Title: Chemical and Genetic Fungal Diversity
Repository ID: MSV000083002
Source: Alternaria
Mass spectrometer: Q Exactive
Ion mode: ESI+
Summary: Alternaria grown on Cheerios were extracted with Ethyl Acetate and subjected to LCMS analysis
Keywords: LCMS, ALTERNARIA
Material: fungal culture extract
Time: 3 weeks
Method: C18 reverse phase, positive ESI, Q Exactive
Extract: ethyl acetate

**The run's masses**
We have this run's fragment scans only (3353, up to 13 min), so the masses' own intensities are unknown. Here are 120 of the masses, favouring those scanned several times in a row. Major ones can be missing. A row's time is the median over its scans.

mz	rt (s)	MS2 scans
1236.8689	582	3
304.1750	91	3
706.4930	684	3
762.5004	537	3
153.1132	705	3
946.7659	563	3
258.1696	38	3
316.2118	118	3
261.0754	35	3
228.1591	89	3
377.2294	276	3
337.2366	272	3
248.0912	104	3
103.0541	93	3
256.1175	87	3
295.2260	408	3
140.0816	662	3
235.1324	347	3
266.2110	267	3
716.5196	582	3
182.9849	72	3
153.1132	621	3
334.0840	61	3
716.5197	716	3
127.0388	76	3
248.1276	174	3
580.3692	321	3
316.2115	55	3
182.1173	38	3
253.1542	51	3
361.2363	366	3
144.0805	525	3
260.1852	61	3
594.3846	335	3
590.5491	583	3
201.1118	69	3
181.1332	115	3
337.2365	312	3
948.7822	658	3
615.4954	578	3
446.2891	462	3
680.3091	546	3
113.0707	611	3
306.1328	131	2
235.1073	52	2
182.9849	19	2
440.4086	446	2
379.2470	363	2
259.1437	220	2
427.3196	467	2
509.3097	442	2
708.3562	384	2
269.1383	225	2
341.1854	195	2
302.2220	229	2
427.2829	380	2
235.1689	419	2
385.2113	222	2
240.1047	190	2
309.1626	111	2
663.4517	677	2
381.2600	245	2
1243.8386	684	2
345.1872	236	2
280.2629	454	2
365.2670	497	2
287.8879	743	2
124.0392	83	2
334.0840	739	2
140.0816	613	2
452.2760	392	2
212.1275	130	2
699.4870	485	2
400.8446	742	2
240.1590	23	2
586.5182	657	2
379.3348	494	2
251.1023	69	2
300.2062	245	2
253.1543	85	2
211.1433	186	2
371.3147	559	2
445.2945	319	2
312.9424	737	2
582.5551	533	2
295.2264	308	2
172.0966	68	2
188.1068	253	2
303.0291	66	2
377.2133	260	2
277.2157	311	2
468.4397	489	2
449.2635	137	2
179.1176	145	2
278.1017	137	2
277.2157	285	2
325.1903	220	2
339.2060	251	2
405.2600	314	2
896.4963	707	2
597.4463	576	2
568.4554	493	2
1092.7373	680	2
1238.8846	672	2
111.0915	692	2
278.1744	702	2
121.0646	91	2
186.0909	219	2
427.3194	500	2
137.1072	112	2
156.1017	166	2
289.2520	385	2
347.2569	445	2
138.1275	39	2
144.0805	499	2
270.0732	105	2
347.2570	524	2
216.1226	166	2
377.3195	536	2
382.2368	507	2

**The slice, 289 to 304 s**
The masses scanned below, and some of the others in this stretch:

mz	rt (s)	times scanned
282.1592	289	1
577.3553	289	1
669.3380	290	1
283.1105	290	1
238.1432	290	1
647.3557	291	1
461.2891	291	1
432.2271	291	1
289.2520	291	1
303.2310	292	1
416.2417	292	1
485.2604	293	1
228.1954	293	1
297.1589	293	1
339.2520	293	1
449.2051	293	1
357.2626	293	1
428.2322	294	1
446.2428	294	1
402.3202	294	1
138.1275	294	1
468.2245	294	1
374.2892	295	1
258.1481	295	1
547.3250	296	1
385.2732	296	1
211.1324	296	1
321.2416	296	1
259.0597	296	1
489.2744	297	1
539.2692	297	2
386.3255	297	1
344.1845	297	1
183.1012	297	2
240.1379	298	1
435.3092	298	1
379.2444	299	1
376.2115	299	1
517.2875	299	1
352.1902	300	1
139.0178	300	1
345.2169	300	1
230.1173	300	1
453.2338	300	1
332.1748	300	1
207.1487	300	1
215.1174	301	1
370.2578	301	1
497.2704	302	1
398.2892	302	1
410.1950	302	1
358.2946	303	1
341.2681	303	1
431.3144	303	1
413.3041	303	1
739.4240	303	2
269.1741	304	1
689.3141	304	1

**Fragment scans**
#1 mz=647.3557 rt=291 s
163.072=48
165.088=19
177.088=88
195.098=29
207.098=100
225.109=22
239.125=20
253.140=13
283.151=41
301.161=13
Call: Ion formula probably C24H47N12O9+.
Ranked candidates for C24H46N12O9 [M+H]+:
- COCN(COC)c1nc(NCOCNc2nc(N(COC)COC)nc(N(COC)COC)n2)nc(N(COC)COC)n1 (33%)
- something else (67%)
Peak formulas, by exact mass:
- 163.072: C6H7N6+
- 165.088: C6H9N6+
- 177.088: C7H9N6+
- 195.098: C7H11N6O+
- 207.098: C8H11N6O+
- 225.109: C8H13N6O2+
- 239.125: C9H15N6O2+
- 253.140: C10H17N6O2+
- 283.151: C11H19N6O3+
- 301.161: C11H21N6O4+

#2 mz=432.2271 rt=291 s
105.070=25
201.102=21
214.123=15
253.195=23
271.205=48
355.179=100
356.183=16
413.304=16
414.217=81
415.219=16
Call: Ion formula probably C26H30N3O3+.
Peak formulas, by exact mass:
- 105.070: C8H9+
- 201.102: C12H13N2O+
- 214.123: C14H16NO+
- 253.195: C19H25+ (C7H5N3O3 lost)
- 355.179: C24H23N2O+ (C2H7NO2 lost)
- 414.217: C26H28N3O2+ (H2O lost)

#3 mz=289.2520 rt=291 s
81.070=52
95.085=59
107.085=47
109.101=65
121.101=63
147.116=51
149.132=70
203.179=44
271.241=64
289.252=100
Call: Ion formula C20H33O+; adduct and structure open.
Peak formulas, by exact mass:
- 81.070: C6H9+
- 95.085: C7H11+ (C13H22O lost)
- 107.085: C8H11+ (C12H22O lost)
- 109.101: C8H13+ (C12H20O lost)
- 121.101: C9H13+ (C11H20O lost)
- 147.116: C11H15+ (C9H18O lost)
- 149.132: C11H17+ (C9H16O lost)
- 203.179: C15H23+ (C5H10O lost)
- 271.241: C20H31+ (H2O lost)
- 289.252: C20H33O+ precursor

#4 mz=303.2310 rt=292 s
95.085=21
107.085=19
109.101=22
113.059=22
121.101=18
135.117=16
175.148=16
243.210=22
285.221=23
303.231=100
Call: Ion formula C20H31O2+; adduct and structure open.
Peak formulas, by exact mass:
- 95.085: C7H11+
- 107.085: C8H11+ (C12H20O2 lost)
- 109.101: C8H13+ (C12H18O2 lost)
- 113.059: C6H9O2+ (C14H22 lost)
- 121.101: C9H13+ (C11H18O2 lost)
- 135.117: C10H15+ (C10H16O2 lost)
- 175.148: C13H19+ (C7H12O2 lost)
- 243.210: C18H27+ (C2H4O2 lost)
- 285.221: C20H29O+ (H2O lost)
- 303.231: C20H31O2+ precursor

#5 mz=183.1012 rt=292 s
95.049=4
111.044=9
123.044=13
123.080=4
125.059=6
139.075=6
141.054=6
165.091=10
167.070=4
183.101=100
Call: Ion formula C10H15O3+; adduct and structure open.
Peak formulas, by exact mass:
- 95.049: C6H7O+ (C4H8O2 lost)
- 111.044: C6H7O2+ (C4H8O lost)
- 123.044: C7H7O2+ (C3H8O lost)
- 123.080: C8H11O+ (C2H4O2 lost)
- 125.059: C7H9O2+ (C3H6O lost)
- 139.075: C8H11O2+ (C2H4O lost)
- 141.054: C7H9O3+ (C3H6 lost)
- 165.091: C10H13O2+ (H2O lost)
- 167.070: C9H11O3+ (CH4 lost)
- 183.101: C10H15O3+ precursor

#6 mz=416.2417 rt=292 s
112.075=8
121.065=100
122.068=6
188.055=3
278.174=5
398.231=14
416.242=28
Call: Ion formula C24H34NO5+; adduct and structure open.
Peak formulas, by exact mass:
- 112.075: C6H10NO+
- 121.065: C8H9O+
- 278.174: C16H24NO3+ (C8H10O2 lost)
- 398.231: C24H32NO4+ (H2O lost)
- 416.242: C24H34NO5+ precursor

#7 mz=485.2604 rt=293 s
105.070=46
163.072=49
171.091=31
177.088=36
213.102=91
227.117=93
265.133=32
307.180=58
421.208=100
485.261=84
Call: Small ions: 171.091 C11H11N2+, 105.070 C8H9+.

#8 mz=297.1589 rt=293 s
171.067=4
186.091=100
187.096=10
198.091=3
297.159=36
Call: Likely formula C18H20N2O2 ([M+H]+, ion C18H21N2O2+).
Peak formulas, by exact mass:
- 186.091: C12H12NO+ (C6H9NO lost)
- 297.159: C18H21N2O2+ precursor

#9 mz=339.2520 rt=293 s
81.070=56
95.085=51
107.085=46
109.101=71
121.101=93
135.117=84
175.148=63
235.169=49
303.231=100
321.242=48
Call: Ion formula C20H35O4+; adduct and structure open.
Peak formulas, by exact mass:
- 81.070: C6H9+
- 95.085: C7H11+
- 107.085: C8H11+
- 109.101: C8H13+
- 121.101: C9H13+
- 135.117: C10H15+
- 175.148: C13H19+ (C7H16O4 lost)
- 235.169: C15H23O2+ (C5H12O2 lost)
- 303.231: C20H31O2+ (2 H2O lost)
- 321.242: C20H33O3+ (H2O lost)

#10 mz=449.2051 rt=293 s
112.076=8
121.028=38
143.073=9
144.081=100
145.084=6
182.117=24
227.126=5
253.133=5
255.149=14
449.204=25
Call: Ranked ion formulas (unconfirmed): C18H33N4O7S+ 0.41. Small ions: 144.081 C10H10N+, 112.076 C6H10NO+.

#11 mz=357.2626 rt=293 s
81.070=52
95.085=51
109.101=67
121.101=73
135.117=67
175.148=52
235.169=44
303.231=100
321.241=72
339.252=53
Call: Likely formula C20H36O5 ([M+H]+, ion C20H37O5+).
Peak formulas, by exact mass:
- 81.070: C6H9+
- 95.085: C7H11+
- 109.101: C8H13+
- 121.101: C9H13+
- 135.117: C10H15+
- 175.148: C13H19+
- 303.231: C20H31O2+ (3 H2O lost)
- 321.241: C20H33O3+ (2 H2O lost)
- 339.252: C20H35O4+ (H2O lost)

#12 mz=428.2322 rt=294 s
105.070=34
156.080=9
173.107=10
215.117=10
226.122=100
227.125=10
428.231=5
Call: Likely formula C27H29N3O2 ([M+H]+, ion C27H30N3O2+).
Peak formulas, by exact mass:
- 105.070: C8H9+
- 156.080: C11H10N+
- 173.107: C11H13N2+
- 215.117: C13H15N2O+
- 226.122: C15H16NO+
- 428.231: C27H30N3O2+ precursor

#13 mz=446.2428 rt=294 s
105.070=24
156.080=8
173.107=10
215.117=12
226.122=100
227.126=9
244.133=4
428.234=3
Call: Likely formula C27H31N3O3 ([M+H]+, ion C27H32N3O3+).
Peak formulas, by exact mass:
- 105.070: C8H9+
- 156.080: C11H10N+
- 173.107: C11H13N2+
- 215.117: C13H15N2O+
- 226.122: C15H16NO+
- 244.133: C15H18NO2+

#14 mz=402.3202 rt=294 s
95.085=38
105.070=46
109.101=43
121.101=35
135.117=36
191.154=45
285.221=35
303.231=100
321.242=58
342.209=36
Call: Ion formula probably C22H44NO5+.
Peak formulas, by exact mass:
- 95.085: C7H11+
- 105.070: C8H9+
- 109.101: C8H13+
- 121.101: C9H13+
- 135.117: C10H15+
- 285.221: C20H29O+
- 303.231: C20H31O2+
- 321.242: C20H33O3+

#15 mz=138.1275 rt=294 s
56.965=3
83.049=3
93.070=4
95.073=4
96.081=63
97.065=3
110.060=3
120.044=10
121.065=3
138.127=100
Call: Likely formula C9H15N ([M+H]+, ion C9H16N+).
Ranked candidates for C9H15N [M+H]+:
- Triallylamine, C=CCN(CC=C)CC=C (16%)
- 4-propan-2-ylcyclohexa-1,3-dien-1-amine, CC(C)C1=CC=C(N)CC1 (8%)
- something else (76%)
Peak formulas, by exact mass:
- 93.070: C7H9+ (C2H7N lost)
- 96.081: C6H10N+ (C3H6 lost)
- 138.127: C9H16N+ precursor

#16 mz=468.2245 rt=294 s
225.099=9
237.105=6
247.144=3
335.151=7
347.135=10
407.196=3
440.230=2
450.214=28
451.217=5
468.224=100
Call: Appears at about the same time as scan 13, and the two masses fit one molecule, C27H31N3O3, as [M+H]+ there and [M+Na]+ here. That would make the ion C27H31N3NaO3+.
Peak formulas, by exact mass:
- 225.099: C12H14N2NaO+
- 247.144: C14H19N2O2+
- 335.151: C22H20N2Na+ (C5H11NO3 lost)
- 347.135: C19H20N2NaO3+ (C8H11N lost)
- 407.196: C25H26N3NaO+•
- 440.230: C26H31N3NaO2+ (CO lost)
- 450.214: C27H29N3NaO2+ (H2O lost)
- 468.224: C27H31N3NaO3+ precursor

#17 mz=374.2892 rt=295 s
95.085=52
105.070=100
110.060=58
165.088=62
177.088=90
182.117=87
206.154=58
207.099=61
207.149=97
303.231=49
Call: Elutes with scan 11, and together they fit one molecule, C20H36O5, as [M+H]+ there and [M+NH4]+ here. That would make the ion C20H40NO5+.
Peak formulas, by exact mass:
- 95.085: C7H11+
- 105.070: C8H9+
- 182.117: C10H16NO2+
- 303.231: C20H31O2+

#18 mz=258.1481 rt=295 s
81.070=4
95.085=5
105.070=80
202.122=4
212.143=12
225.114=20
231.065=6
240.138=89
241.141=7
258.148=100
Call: Ion formula C16H20NO2+; adduct and structure open.
Peak formulas, by exact mass:
- 81.070: C6H9+ (C10H11NO2 lost)
- 95.085: C7H11+ (C9H9NO2 lost)
- 105.070: C8H9+ (C8H11NO2 lost)
- 202.122: C13H16NO+ (C3H4O lost)
- 212.143: C15H18N+ (CH2O2 lost)
- 225.114: C15H15NO+•
- 240.138: C16H18NO+ (H2O lost)
- 258.148: C16H20NO2+ precursor

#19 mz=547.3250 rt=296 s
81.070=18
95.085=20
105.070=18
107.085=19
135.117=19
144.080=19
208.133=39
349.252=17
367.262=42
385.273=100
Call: Likely formula C31H46O8 ([M+H]+, ion C31H47O8+).
Peak formulas, by exact mass:
- 81.070: C6H9+
- 95.085: C7H11+
- 105.070: C8H9+
- 107.085: C8H11+
- 135.117: C10H15+
- 349.252: C25H33O+ (C6H14O7 lost)
- 367.262: C25H35O2+ (C6H12O6 lost)
- 385.273: C25H37O3+ (C6H10O5 lost)

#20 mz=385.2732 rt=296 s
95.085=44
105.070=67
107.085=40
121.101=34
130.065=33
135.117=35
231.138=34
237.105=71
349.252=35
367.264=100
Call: Precursor loses H2O to 367.264, 2 H2O to 349.252. Small ions: 135.117 C10H15+, 130.065 C9H8N+, 121.101 C9H13+, 107.085 C8H11+, 105.070 C8H9+, 95.085 C7H11+.

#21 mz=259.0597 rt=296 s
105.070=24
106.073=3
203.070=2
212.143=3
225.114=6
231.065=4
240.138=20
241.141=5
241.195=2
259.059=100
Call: Ion formula probably C14H11O5+.

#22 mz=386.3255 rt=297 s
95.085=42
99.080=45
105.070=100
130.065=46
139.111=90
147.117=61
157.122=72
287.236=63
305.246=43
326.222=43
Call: Ion formula probably C22H44NO4+.
Peak formulas, by exact mass:
- 95.085: C7H11+
- 99.080: C6H11O+
- 105.070: C8H9+
- 139.111: C9H15O+
- 147.117: C11H15+
- 157.122: C9H17O2+
- 287.236: C20H31O+
- 305.246: C20H33O2+

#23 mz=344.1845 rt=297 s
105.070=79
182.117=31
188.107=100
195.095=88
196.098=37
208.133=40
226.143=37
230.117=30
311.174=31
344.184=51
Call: Ion formula probably C20H26NO4+.
Peak formulas, by exact mass:
- 105.070: C8H9+
- 182.117: C10H16NO2+ (C10H10O2 lost)
- 188.107: C12H14NO+ (C8H12O3 lost)
- 208.133: C12H18NO2+ (C8H8O2 lost)
- 226.143: C12H20NO3+ (C8H6O lost)
- 230.117: C14H16NO2+ (C6H10O2 lost)
- 344.184: C20H26NO4+ precursor

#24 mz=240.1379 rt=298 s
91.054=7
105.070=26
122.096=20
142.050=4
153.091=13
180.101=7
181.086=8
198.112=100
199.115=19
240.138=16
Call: Likely formula C16H17NO ([M+H]+, ion C16H18NO+). Some main peaks are unassigned, so the spectrum may be mixed.

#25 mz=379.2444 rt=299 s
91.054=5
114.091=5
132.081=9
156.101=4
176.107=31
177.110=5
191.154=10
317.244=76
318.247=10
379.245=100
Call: Ion formula probably C20H36NaO5+. This scan alone may not settle the call.
Peak formulas, by exact mass:
- 91.054: C7H7+
- 317.244: C19H34NaO2+ (CH2O3 lost)
- 379.245: C20H36NaO5+ precursor

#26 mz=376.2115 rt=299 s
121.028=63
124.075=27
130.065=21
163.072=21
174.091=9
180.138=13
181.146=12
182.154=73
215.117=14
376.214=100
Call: Small ions: 130.065 C9H8N+, 124.075 C7H10NO+.

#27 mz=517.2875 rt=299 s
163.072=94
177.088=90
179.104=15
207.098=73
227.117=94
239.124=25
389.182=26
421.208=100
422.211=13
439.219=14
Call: Ranked ion formulas (unconfirmed): C26H42N2NaO7+ 0.12.

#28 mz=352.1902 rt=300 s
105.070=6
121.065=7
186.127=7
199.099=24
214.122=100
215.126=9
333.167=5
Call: Ion formula probably C22H26NO3+.
Peak formulas, by exact mass:
- 105.070: C8H9+
- 121.065: C8H9O+
- 186.127: C13H16N+ (C9H10O3 lost)
- 199.099: C13H13NO+•
- 214.122: C14H16NO+ (C8H10O2 lost)

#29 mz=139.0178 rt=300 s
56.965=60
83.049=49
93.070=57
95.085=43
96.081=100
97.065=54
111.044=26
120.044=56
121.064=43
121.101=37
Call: Likely calcium adduct ion: CaC4H7N2O+. This scan alone may not settle the call.

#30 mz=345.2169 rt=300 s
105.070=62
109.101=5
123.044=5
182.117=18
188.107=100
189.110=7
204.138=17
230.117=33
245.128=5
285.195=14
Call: Ranked ion formulas (unconfirmed): C20H29N2O3+ 0.46. Precursor loses C2H4O2 to 285.195. Small ions: 123.044 C7H7O2+, 109.101 C8H13+, 105.070 C8H9+.

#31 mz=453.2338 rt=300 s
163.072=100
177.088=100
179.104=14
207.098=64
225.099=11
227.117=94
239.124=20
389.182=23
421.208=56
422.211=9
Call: Precursor loses CH4O to 421.208.

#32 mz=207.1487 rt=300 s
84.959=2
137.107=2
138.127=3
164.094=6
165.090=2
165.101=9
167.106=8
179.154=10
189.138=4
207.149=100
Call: Likely formula C12H18N2O ([M+H]+, ion C12H19N2O+).
Ranked candidates for C12H18N2O [M+H]+:
- 6-[(E)-but-2-en-2-yl]-3-(2-methylpropyl)-1H-pyrazin-2-one, CC=C(C)c1cnc(CC(C)C)c(=O)[nH]1 (17%)
- something else (83%)
Peak formulas, by exact mass:
- 137.107: C8H13N2+ (C4H6O lost)
- 138.127: C9H16N+ (C3H3NO lost)
- 164.094: C9H12N2O+•
- 165.101: C9H13N2O+ (C3H6 lost)
- 179.154: C11H19N2+ (CO lost)
- 189.138: C12H17N2+ (H2O lost)
- 207.149: C12H19N2O+ precursor

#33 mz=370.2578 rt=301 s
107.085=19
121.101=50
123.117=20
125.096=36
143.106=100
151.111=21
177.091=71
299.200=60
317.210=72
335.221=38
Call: Likely formula C20H32O5 ([M+NH4]+, ion C20H36NO5+). Class: Prenol lipids.
Peak formulas, by exact mass:
- 107.085: C8H11+
- 121.101: C9H13+
- 123.117: C9H15+
- 125.096: C8H13O+
- 143.106: C8H15O2+
- 151.111: C10H15O+
- 177.091: C11H13O2+
- 299.200: C20H27O2+
- 317.210: C20H29O3+ (2 H2O + NH3 lost)
- 335.221: C20H31O4+ (H2O + NH3 lost)

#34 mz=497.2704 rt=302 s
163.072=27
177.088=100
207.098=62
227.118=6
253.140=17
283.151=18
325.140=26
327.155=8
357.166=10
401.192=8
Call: Unassigned.

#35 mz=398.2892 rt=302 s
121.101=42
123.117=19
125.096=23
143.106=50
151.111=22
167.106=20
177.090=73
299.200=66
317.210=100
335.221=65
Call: Ion formula probably C22H40NO5+.
Peak formulas, by exact mass:
- 121.101: C9H13+
- 123.117: C9H15+
- 125.096: C8H13O+
- 143.106: C8H15O2+
- 151.111: C10H15O+
- 167.106: C10H15O2+
- 177.090: C11H13O2+
- 299.200: C20H27O2+
- 317.210: C20H29O3+
- 335.221: C20H31O4+

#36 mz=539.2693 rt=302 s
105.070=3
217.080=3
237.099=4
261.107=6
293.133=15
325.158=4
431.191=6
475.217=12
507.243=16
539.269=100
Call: Precursor loses CH4O to 507.243. Small ions: 105.070 C8H9+.

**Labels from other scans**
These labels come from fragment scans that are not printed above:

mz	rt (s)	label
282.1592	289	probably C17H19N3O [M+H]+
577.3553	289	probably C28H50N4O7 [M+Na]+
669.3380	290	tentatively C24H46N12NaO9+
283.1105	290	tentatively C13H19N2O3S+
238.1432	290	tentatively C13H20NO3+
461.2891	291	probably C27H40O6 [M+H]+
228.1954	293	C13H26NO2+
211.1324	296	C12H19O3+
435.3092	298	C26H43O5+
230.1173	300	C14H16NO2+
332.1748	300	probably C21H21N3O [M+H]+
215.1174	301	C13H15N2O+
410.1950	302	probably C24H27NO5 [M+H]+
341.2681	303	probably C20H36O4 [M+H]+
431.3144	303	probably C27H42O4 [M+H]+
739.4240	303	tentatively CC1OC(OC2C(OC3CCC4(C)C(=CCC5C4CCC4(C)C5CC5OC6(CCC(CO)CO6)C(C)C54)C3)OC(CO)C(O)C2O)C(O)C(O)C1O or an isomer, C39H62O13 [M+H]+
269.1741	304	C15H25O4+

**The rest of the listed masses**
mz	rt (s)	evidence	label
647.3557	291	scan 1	tentatively C24H47N12O9+
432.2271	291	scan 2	tentatively C26H30N3O3+
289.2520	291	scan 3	C20H33O+
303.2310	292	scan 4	C20H31O2+
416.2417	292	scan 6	C24H34NO5+
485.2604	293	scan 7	unassigned
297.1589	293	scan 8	probably C18H20N2O2 [M+H]+
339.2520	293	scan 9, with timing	probably [M+H-H2O]+ of the molecule that gives 357.2626 (C20H36O5)
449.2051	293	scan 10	unassigned
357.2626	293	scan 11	probably C20H36O5 [M+H]+
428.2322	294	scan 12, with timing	probably [M+H-H2O]+ of the molecule that gives 446.2428 (C27H31N3O3)
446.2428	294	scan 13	probably C27H31N3O3 [M+H]+
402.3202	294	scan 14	tentatively C22H44NO5+
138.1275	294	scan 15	probably C9H15N [M+H]+
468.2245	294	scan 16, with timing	probably [M+Na]+ of the molecule that gives 446.2428 (C27H31N3O3)
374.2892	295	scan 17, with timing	probably [M+NH4]+ of the molecule that gives 357.2626 (C20H36O5)
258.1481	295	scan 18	C16H20NO2+
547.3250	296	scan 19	probably C31H46O8 [M+H]+
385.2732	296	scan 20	unassigned
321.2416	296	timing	probably [M+H-2H2O]+ of the molecule that gives 357.2626 (C20H36O5)
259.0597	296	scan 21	tentatively C14H11O5+
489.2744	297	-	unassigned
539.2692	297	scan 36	unassigned
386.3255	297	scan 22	tentatively C22H44NO4+
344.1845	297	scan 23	tentatively C20H26NO4+
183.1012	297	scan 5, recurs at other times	C10H15O3+ (perhaps background, or a peak's tail)
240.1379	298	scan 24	probably C16H17NO [M+H]+ (the spectrum may be mixed)
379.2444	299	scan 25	tentatively C20H36NaO5+
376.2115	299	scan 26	unassigned
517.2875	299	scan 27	unassigned
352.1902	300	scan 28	tentatively C22H26NO3+
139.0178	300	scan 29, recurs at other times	probably a calcium adduct ion (perhaps background, or a peak's tail)
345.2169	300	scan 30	unassigned
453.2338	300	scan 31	unassigned
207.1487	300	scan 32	probably C12H18N2O [M+H]+
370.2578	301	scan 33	probably C20H32O5 [M+NH4]+
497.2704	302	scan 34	unassigned
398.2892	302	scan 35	tentatively C22H40NO5+
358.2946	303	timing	probably [M+NH4]+ of the molecule that gives 341.2681 (C20H36O4)
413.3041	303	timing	probably [M+H-H2O]+ of the molecule that gives 431.3144 (C27H42O4)
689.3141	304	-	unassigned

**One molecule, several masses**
- At 293 s, 4 masses probably come from one molecule, C20H36O5: 357.2626 [M+H]+, 374.2892 [M+NH4]+, 339.2520 [M+H-H2O]+ and 321.2416 [M+H-2H2O]+.
- At 294 s, 3 masses probably come from one molecule, C27H31N3O3: 446.2428 [M+H]+, 468.2245 [M+Na]+ and 428.2322 [M+H-H2O]+.
- At 303 s, 2 masses probably come from one molecule, C20H36O4: 341.2681 [M+H]+ and 358.2946 [M+NH4]+.
- At 303 s, 2 masses probably come from one molecule, C27H42O4: 431.3144 [M+H]+ and 413.3041 [M+H-H2O]+.